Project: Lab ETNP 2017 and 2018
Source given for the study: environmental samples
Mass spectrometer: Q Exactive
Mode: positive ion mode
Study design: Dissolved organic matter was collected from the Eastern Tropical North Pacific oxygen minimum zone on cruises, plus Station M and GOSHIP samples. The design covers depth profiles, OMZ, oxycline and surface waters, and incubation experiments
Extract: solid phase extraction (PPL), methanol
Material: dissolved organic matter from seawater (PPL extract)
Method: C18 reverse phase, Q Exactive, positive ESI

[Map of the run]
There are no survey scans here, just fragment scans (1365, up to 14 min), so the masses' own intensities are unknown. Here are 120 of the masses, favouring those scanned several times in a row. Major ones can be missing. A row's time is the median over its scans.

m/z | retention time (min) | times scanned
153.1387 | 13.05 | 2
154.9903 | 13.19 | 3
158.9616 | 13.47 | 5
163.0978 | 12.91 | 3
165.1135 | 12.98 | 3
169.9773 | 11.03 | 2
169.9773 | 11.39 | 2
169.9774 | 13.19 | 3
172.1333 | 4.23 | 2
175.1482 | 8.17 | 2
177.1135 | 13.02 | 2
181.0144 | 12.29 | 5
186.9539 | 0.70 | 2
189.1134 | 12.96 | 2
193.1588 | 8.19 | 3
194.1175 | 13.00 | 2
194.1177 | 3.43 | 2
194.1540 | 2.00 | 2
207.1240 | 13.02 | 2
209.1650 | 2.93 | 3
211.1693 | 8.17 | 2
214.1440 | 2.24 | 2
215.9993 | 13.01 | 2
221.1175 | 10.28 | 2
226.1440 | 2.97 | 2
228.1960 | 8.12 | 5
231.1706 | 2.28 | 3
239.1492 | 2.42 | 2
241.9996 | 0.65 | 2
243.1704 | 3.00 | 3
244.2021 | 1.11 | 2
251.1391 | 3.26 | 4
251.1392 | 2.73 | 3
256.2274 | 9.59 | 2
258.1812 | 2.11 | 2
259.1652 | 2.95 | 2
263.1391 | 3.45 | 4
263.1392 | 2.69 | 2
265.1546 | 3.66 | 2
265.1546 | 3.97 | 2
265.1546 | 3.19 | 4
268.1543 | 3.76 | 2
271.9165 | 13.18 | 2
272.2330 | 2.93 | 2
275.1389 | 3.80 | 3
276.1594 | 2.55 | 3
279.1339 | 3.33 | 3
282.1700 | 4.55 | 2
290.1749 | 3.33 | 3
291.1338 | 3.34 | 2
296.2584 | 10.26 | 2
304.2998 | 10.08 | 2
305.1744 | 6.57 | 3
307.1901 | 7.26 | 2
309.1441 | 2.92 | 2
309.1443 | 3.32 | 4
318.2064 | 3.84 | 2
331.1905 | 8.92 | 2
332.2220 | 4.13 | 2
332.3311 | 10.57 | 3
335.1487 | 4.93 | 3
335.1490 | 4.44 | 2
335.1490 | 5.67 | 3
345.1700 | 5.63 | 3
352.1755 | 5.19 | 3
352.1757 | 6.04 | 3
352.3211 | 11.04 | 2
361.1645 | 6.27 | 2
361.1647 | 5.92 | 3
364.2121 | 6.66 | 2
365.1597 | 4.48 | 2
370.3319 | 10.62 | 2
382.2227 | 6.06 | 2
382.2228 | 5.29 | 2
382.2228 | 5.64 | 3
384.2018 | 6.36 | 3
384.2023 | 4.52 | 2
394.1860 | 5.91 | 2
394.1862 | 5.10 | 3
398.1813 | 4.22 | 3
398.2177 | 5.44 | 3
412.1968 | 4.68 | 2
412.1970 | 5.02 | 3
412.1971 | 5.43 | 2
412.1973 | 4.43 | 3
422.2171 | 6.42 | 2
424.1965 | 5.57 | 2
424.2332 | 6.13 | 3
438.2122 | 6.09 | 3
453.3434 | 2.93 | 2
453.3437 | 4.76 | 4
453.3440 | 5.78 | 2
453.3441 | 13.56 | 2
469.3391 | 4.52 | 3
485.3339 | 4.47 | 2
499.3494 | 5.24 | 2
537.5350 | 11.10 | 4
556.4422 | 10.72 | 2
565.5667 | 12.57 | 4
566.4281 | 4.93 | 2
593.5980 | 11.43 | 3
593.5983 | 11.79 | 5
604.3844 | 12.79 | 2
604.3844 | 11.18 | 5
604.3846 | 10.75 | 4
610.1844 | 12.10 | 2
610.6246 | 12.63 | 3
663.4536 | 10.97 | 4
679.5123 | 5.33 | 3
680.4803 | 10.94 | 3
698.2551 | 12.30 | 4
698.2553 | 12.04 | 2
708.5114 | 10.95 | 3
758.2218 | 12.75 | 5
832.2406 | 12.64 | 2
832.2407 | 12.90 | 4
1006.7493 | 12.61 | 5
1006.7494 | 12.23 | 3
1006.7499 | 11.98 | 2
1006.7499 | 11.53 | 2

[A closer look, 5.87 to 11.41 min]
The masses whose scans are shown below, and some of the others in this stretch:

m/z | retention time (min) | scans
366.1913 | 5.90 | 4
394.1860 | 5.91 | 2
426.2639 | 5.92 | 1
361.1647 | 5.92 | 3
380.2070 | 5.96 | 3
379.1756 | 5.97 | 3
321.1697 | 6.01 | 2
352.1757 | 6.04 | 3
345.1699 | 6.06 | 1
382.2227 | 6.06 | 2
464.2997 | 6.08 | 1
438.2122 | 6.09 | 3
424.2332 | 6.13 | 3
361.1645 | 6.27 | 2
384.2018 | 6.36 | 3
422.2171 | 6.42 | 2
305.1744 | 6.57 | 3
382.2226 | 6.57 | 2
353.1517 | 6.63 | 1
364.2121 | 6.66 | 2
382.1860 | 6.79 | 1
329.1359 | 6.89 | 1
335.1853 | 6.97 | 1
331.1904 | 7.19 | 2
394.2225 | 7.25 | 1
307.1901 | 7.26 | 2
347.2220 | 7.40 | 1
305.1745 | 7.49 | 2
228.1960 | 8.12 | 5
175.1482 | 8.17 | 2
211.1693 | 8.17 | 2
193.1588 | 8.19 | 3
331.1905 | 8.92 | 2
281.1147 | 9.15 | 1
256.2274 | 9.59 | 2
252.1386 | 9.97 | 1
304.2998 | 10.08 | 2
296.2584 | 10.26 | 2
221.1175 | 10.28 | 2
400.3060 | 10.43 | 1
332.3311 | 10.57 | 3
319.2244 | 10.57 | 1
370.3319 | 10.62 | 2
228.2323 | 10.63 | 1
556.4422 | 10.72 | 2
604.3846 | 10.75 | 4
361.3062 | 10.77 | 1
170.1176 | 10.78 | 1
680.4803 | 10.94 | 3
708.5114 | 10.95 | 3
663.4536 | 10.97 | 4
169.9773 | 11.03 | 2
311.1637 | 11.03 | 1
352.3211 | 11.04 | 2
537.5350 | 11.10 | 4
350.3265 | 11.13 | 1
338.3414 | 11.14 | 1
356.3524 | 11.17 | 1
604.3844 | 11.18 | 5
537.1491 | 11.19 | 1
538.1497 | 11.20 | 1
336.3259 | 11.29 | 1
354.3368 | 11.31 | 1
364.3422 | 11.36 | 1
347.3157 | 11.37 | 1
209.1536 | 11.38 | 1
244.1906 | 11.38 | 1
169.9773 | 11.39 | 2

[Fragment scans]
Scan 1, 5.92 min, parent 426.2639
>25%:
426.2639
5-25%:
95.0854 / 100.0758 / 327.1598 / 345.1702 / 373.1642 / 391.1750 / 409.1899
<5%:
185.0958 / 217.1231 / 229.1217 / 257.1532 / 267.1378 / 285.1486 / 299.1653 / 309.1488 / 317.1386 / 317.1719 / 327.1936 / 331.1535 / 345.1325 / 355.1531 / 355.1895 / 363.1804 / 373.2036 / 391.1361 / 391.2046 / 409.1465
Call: By mass alone: 100.0758 C5H10NO+, 95.0854 C7H11+. No formula scored well. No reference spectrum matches.

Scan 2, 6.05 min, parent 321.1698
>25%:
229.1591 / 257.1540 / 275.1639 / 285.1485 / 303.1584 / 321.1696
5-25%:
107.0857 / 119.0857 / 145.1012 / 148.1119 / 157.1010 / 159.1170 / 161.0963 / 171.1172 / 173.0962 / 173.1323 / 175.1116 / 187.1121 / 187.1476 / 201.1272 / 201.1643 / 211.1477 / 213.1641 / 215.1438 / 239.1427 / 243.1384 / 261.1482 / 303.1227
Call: Ion formula C18H25O5+; adduct and structure open. (p = 1.00)

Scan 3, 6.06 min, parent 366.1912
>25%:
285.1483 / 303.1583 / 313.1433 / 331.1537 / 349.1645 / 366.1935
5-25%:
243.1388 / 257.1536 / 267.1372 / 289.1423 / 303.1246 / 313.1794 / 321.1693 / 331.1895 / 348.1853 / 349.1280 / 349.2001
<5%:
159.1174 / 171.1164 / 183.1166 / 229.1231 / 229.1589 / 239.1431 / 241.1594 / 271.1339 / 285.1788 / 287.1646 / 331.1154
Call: Likely formula C19H24O6 ([M+NH4]+, ion C19H28NO6+). (p = 0.96)

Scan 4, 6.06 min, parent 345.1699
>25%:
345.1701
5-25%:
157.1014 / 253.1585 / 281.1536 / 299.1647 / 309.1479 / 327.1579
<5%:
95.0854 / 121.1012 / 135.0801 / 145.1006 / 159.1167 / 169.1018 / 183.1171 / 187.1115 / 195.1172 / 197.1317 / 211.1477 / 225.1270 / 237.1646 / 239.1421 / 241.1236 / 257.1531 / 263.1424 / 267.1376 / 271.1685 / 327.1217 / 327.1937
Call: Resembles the [M+H]+ spectrum of 11a-Hydroxy-4,4,9-trimethyl-9-vinyl-1,2,3,4,9,10,11,11a-octahydrodibenzo[c,e]oxepine-5,7-dione (C=CC1(C)C=C2C(=O)OC(=O)C3=C(CCCC3(C)C)C2(O)CC1, m/z 317.1747); the precursor differs by +CO. 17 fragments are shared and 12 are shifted. So [M+H]+ of C20H24O5. The formula is firmer than the structure.

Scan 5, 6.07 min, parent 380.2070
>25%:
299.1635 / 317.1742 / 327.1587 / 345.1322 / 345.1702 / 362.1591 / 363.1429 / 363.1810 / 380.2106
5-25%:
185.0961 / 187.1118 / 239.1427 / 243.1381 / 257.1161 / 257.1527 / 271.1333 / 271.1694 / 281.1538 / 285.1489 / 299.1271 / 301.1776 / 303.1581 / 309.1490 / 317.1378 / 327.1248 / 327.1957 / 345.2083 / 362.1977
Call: Likely formula C20H26O6 ([M+NH4]+, ion C20H30NO6+). (p = 0.96)

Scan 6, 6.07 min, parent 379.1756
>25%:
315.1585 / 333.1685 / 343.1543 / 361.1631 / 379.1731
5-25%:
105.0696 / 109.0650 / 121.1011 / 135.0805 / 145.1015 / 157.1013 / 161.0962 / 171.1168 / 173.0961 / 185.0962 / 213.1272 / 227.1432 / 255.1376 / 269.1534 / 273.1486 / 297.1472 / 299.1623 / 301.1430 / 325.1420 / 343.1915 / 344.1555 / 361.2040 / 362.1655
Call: Ion formula C20H27O7+; adduct and structure open. (p = 1.00)

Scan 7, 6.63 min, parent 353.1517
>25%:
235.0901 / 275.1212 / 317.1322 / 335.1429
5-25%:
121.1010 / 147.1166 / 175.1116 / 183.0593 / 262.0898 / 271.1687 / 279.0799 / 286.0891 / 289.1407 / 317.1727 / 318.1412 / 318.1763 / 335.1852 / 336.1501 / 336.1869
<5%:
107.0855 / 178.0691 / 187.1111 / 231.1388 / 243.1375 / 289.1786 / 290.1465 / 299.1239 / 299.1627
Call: By mass alone: 147.1166 C11H15+, 121.1010 C9H13+. Candidate ion formulas, none certain: C17H25N2O4S+, score 0.22. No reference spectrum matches.

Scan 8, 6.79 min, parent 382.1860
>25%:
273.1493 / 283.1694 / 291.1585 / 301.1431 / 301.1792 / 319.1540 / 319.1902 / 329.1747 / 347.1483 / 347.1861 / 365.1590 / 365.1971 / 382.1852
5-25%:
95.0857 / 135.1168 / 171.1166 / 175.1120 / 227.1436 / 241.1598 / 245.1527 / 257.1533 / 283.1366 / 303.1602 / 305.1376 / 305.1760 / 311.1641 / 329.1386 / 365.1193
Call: Neutral losses: NH3 to 365.1590, H2O + NH3 to 347.1483. Likely formula C19H24O7 ([M+NH4]+, ion C19H28NO7+). (p = 0.92)

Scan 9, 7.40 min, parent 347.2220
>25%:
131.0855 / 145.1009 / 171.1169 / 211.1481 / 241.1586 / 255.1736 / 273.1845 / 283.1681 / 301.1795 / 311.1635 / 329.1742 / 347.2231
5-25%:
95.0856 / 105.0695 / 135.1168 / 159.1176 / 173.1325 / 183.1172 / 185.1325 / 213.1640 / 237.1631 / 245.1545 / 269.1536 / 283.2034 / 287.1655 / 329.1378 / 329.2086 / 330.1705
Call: Neutral losses: C2H6O to 301.1795. Ion formula C21H31O4+; adduct and structure open. (p = 1.00)

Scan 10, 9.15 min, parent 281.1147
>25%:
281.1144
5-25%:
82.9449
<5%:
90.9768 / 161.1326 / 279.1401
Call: Ion formula C16H18NaO3+; adduct and structure open. Another ion of the same compound would help confirm this.

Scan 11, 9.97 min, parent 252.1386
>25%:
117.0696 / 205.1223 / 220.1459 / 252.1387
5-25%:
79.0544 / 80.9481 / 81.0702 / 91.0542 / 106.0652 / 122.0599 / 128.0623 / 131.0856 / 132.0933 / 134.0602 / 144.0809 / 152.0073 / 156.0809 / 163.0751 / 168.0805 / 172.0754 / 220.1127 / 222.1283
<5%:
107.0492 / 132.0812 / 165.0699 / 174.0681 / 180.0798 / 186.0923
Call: By mass alone: 131.0856 C10H11+, 117.0696 C9H9+, 106.0652 C7H8N+, 91.0542 C7H7+, 81.0702 C6H9+. No formula scored well. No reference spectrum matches.

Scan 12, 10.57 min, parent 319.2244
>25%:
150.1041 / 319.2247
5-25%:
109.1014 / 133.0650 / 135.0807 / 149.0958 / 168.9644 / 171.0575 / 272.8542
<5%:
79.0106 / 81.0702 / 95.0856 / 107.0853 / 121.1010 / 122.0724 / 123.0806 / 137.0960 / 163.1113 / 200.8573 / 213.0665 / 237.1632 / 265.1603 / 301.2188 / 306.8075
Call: Ion formula probably C18H32NaO3+. Another ion of the same compound would help confirm this. (p = 0.90)

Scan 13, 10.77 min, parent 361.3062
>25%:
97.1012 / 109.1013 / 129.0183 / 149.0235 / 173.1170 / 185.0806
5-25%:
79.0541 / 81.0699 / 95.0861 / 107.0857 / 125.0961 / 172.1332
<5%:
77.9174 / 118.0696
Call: Ion formula probably C19H41N2O4+. Another ion of the same compound would help confirm this. (p = 0.73)

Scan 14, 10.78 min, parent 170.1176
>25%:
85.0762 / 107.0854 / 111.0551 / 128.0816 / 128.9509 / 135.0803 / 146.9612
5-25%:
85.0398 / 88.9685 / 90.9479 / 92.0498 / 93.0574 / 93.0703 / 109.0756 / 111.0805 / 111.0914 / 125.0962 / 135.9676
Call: Neutral losses: H2O + NH3 to 135.0803. Ion formula C9H16NO2+; adduct and structure open. Some main peaks are unassigned, so the spectrum may be mixed.

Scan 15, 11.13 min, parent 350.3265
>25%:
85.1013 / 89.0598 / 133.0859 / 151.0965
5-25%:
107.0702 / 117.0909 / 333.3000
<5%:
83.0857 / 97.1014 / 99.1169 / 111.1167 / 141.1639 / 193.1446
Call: Likely formula C19H40O4 ([M+NH4]+, ion C19H44NO4+). (p = 0.93). Class: Organooxygen compounds.
Structure candidates for C19H40O4 [M+NH4]+, most likely first: 2-[2-(2-tridecoxyethoxy)ethoxy]ethanol, CCCCCCCCCCCCCOCCOCCOCCO: 0.46; 2-[2-[2-(11-methyldodecoxy)ethoxy]ethoxy]ethanol, CC(C)CCCCCCCCCCOCCOCCOCCO: 0.05; CCCCCCCCCCCCOCCCOCCOCCO (in silico): 0.03; not listed: 0.46

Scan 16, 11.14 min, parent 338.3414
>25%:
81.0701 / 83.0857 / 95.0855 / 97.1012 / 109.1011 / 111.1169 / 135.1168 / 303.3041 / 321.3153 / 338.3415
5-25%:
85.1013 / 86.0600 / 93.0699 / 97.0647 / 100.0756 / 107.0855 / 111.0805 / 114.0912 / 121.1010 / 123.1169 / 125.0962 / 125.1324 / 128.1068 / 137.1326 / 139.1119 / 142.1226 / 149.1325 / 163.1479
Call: Ion formula C22H44NO+; adduct and structure open. (p = 1.00) Class: Fatty Acyls.

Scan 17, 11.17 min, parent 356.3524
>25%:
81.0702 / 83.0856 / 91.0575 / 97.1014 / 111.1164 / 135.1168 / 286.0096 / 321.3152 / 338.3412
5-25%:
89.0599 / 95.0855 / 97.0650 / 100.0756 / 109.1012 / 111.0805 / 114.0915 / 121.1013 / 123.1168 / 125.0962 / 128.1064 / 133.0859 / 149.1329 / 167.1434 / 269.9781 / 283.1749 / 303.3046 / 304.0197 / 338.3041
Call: Ion formula C22H46NO2+; adduct and structure open. (p = 0.98)

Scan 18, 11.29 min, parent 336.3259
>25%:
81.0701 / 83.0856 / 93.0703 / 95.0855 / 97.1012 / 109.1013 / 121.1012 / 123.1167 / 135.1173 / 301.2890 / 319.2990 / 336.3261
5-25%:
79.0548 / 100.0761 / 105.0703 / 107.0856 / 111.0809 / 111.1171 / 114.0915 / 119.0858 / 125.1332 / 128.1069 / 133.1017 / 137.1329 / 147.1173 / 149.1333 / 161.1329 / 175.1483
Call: Ion formula C22H42NO+; adduct and structure open. (p = 0.99)

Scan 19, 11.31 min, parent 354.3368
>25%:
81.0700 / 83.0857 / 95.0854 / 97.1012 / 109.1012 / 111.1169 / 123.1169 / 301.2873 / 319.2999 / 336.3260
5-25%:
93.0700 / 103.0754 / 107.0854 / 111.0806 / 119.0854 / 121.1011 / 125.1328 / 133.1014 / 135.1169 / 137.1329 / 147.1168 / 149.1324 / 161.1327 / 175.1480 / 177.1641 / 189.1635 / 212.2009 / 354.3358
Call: Ion formula C22H44NO2+; adduct and structure open. (p = 0.96)

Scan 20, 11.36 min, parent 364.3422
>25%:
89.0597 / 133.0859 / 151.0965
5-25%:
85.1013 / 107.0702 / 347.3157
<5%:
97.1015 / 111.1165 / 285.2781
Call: Neutral losses: NH3 to 347.3157. Tentatively 2-[2-(2-tetradecoxyethoxy)ethoxy]ethanol, CCCCCCCCCCCCCCOCCOCCOCCO or a related isomer (C20H42O4, [M+NH4]+). (p = 0.61) Class: Organooxygen compounds.

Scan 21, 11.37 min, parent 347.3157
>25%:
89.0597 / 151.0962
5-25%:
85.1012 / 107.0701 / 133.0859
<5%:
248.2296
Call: Comes out with scan 20, and together they fit one molecule, C20H42O4, as [M+NH4]+ there and [M+H]+ here. That would make the ion C20H43O4+.

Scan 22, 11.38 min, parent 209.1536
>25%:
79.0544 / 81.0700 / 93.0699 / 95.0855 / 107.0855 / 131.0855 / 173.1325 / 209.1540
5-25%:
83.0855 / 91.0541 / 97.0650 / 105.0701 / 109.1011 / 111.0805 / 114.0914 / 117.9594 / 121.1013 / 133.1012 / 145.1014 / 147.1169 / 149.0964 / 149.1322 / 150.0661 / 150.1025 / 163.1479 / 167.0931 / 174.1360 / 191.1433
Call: Ion formula C13H21O2+; adduct and structure open. (p = 1.00)

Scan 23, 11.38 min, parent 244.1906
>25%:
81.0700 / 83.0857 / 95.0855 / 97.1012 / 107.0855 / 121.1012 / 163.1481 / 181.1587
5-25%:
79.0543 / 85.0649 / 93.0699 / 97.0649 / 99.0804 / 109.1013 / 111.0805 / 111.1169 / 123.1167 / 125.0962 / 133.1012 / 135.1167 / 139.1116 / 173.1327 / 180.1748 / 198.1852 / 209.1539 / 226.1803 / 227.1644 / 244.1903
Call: Ion formula C13H26NO3+; adduct and structure open. (p = 1.00)

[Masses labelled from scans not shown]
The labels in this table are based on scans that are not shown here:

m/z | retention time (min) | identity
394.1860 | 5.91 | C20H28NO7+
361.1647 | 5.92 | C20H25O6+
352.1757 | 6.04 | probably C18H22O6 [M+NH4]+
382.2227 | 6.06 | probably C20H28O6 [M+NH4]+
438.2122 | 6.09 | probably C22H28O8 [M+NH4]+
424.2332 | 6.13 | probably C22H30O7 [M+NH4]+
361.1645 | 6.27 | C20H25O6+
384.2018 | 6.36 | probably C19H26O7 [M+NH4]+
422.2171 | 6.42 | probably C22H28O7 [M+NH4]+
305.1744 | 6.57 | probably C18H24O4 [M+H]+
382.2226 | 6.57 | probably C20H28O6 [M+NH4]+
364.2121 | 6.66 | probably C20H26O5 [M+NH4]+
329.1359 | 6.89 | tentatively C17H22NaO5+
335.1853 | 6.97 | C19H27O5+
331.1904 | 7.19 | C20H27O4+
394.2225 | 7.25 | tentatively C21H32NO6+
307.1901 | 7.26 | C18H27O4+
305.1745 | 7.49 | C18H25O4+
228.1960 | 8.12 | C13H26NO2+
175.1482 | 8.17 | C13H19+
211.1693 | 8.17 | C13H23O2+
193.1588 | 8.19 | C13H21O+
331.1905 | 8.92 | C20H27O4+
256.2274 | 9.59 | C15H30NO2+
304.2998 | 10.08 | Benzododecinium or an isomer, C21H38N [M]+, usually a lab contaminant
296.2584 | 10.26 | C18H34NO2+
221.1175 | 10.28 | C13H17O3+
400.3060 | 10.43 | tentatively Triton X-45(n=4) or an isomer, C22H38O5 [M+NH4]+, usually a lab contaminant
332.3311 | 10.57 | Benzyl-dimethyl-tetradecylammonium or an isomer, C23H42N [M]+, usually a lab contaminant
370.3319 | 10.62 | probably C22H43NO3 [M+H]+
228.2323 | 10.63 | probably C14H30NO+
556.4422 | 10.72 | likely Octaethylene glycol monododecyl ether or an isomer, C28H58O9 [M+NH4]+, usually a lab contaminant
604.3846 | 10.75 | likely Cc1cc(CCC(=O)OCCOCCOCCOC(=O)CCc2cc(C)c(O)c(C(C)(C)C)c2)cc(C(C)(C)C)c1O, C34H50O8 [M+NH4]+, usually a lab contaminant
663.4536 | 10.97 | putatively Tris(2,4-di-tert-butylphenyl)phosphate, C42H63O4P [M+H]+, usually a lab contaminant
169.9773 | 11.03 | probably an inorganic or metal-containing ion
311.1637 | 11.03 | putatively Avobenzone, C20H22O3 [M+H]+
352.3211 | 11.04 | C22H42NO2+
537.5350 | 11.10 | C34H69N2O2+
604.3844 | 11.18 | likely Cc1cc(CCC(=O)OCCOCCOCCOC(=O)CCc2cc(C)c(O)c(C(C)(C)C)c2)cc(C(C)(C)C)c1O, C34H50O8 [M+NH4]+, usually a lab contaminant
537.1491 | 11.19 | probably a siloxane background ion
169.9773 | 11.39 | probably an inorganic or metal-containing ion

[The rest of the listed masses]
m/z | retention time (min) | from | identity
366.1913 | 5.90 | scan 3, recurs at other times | probably C19H24O6 [M+NH4]+ (perhaps background, or a peak's tail)
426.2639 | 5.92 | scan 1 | unlabelled
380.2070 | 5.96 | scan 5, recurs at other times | probably C20H26O6 [M+NH4]+ (perhaps background, or a peak's tail)
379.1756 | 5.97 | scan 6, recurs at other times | C20H27O7+ (perhaps background, or a peak's tail)
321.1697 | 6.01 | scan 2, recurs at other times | C18H25O5+ (perhaps background, or a peak's tail)
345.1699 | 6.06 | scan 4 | probably C20H24O5 [M+H]+
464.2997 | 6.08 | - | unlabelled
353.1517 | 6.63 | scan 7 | unlabelled
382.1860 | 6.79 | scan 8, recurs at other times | probably C19H24O7 [M+NH4]+ (perhaps background, or a peak's tail)
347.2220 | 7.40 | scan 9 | C21H31O4+
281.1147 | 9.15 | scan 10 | probably C16H18NaO3+
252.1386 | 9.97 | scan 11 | unlabelled
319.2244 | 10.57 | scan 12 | tentatively C18H32NaO3+
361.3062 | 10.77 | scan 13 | tentatively C19H41N2O4+
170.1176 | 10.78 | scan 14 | probably C9H16NO2+ (the spectrum may be mixed)
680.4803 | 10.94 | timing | probably [M+NH4]+ of the molecule that gives 663.4536 (putatively Tris(2,4-di-tert-butylphenyl)phosphate), usually a lab contaminant
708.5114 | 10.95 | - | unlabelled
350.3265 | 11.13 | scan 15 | probably C19H40O4 [M+NH4]+, in a PEG-type series, so probably a contaminant
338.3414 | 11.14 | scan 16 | C22H44NO+
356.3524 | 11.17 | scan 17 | C22H46NO2+
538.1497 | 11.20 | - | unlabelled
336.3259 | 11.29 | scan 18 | C22H42NO+
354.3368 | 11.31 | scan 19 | C22H44NO2+
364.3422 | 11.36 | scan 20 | tentatively 2-[2-(2-tetradecoxyethoxy)ethoxy]ethanol or an isomer, C20H42O4 [M+NH4]+, usually a lab contaminant
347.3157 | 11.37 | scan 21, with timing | probably [M+H]+ of the molecule that gives 364.3422 (tentatively 2-[2-(2-tetradecoxyethoxy)ethoxy]ethanol or an isomer), usually a lab contaminant
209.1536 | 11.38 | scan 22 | C13H21O2+
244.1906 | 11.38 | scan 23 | C13H26NO3+

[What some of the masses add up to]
- At 10.97 min, 2 masses probably come from one molecule, putatively Tris(2,4-di-tert-butylphenyl)phosphate (C42H63O4P), usually a lab contaminant: 663.4536 [M+H]+ and 680.4803 [M+NH4]+.
- At 11.36 min, 2 masses probably come from one molecule, tentatively 2-[2-(2-tetradecoxyethoxy)ethoxy]ethanol or an isomer (C20H42O4), usually a lab contaminant: 364.3422 [M+NH4]+ and 347.3157 [M+H]+.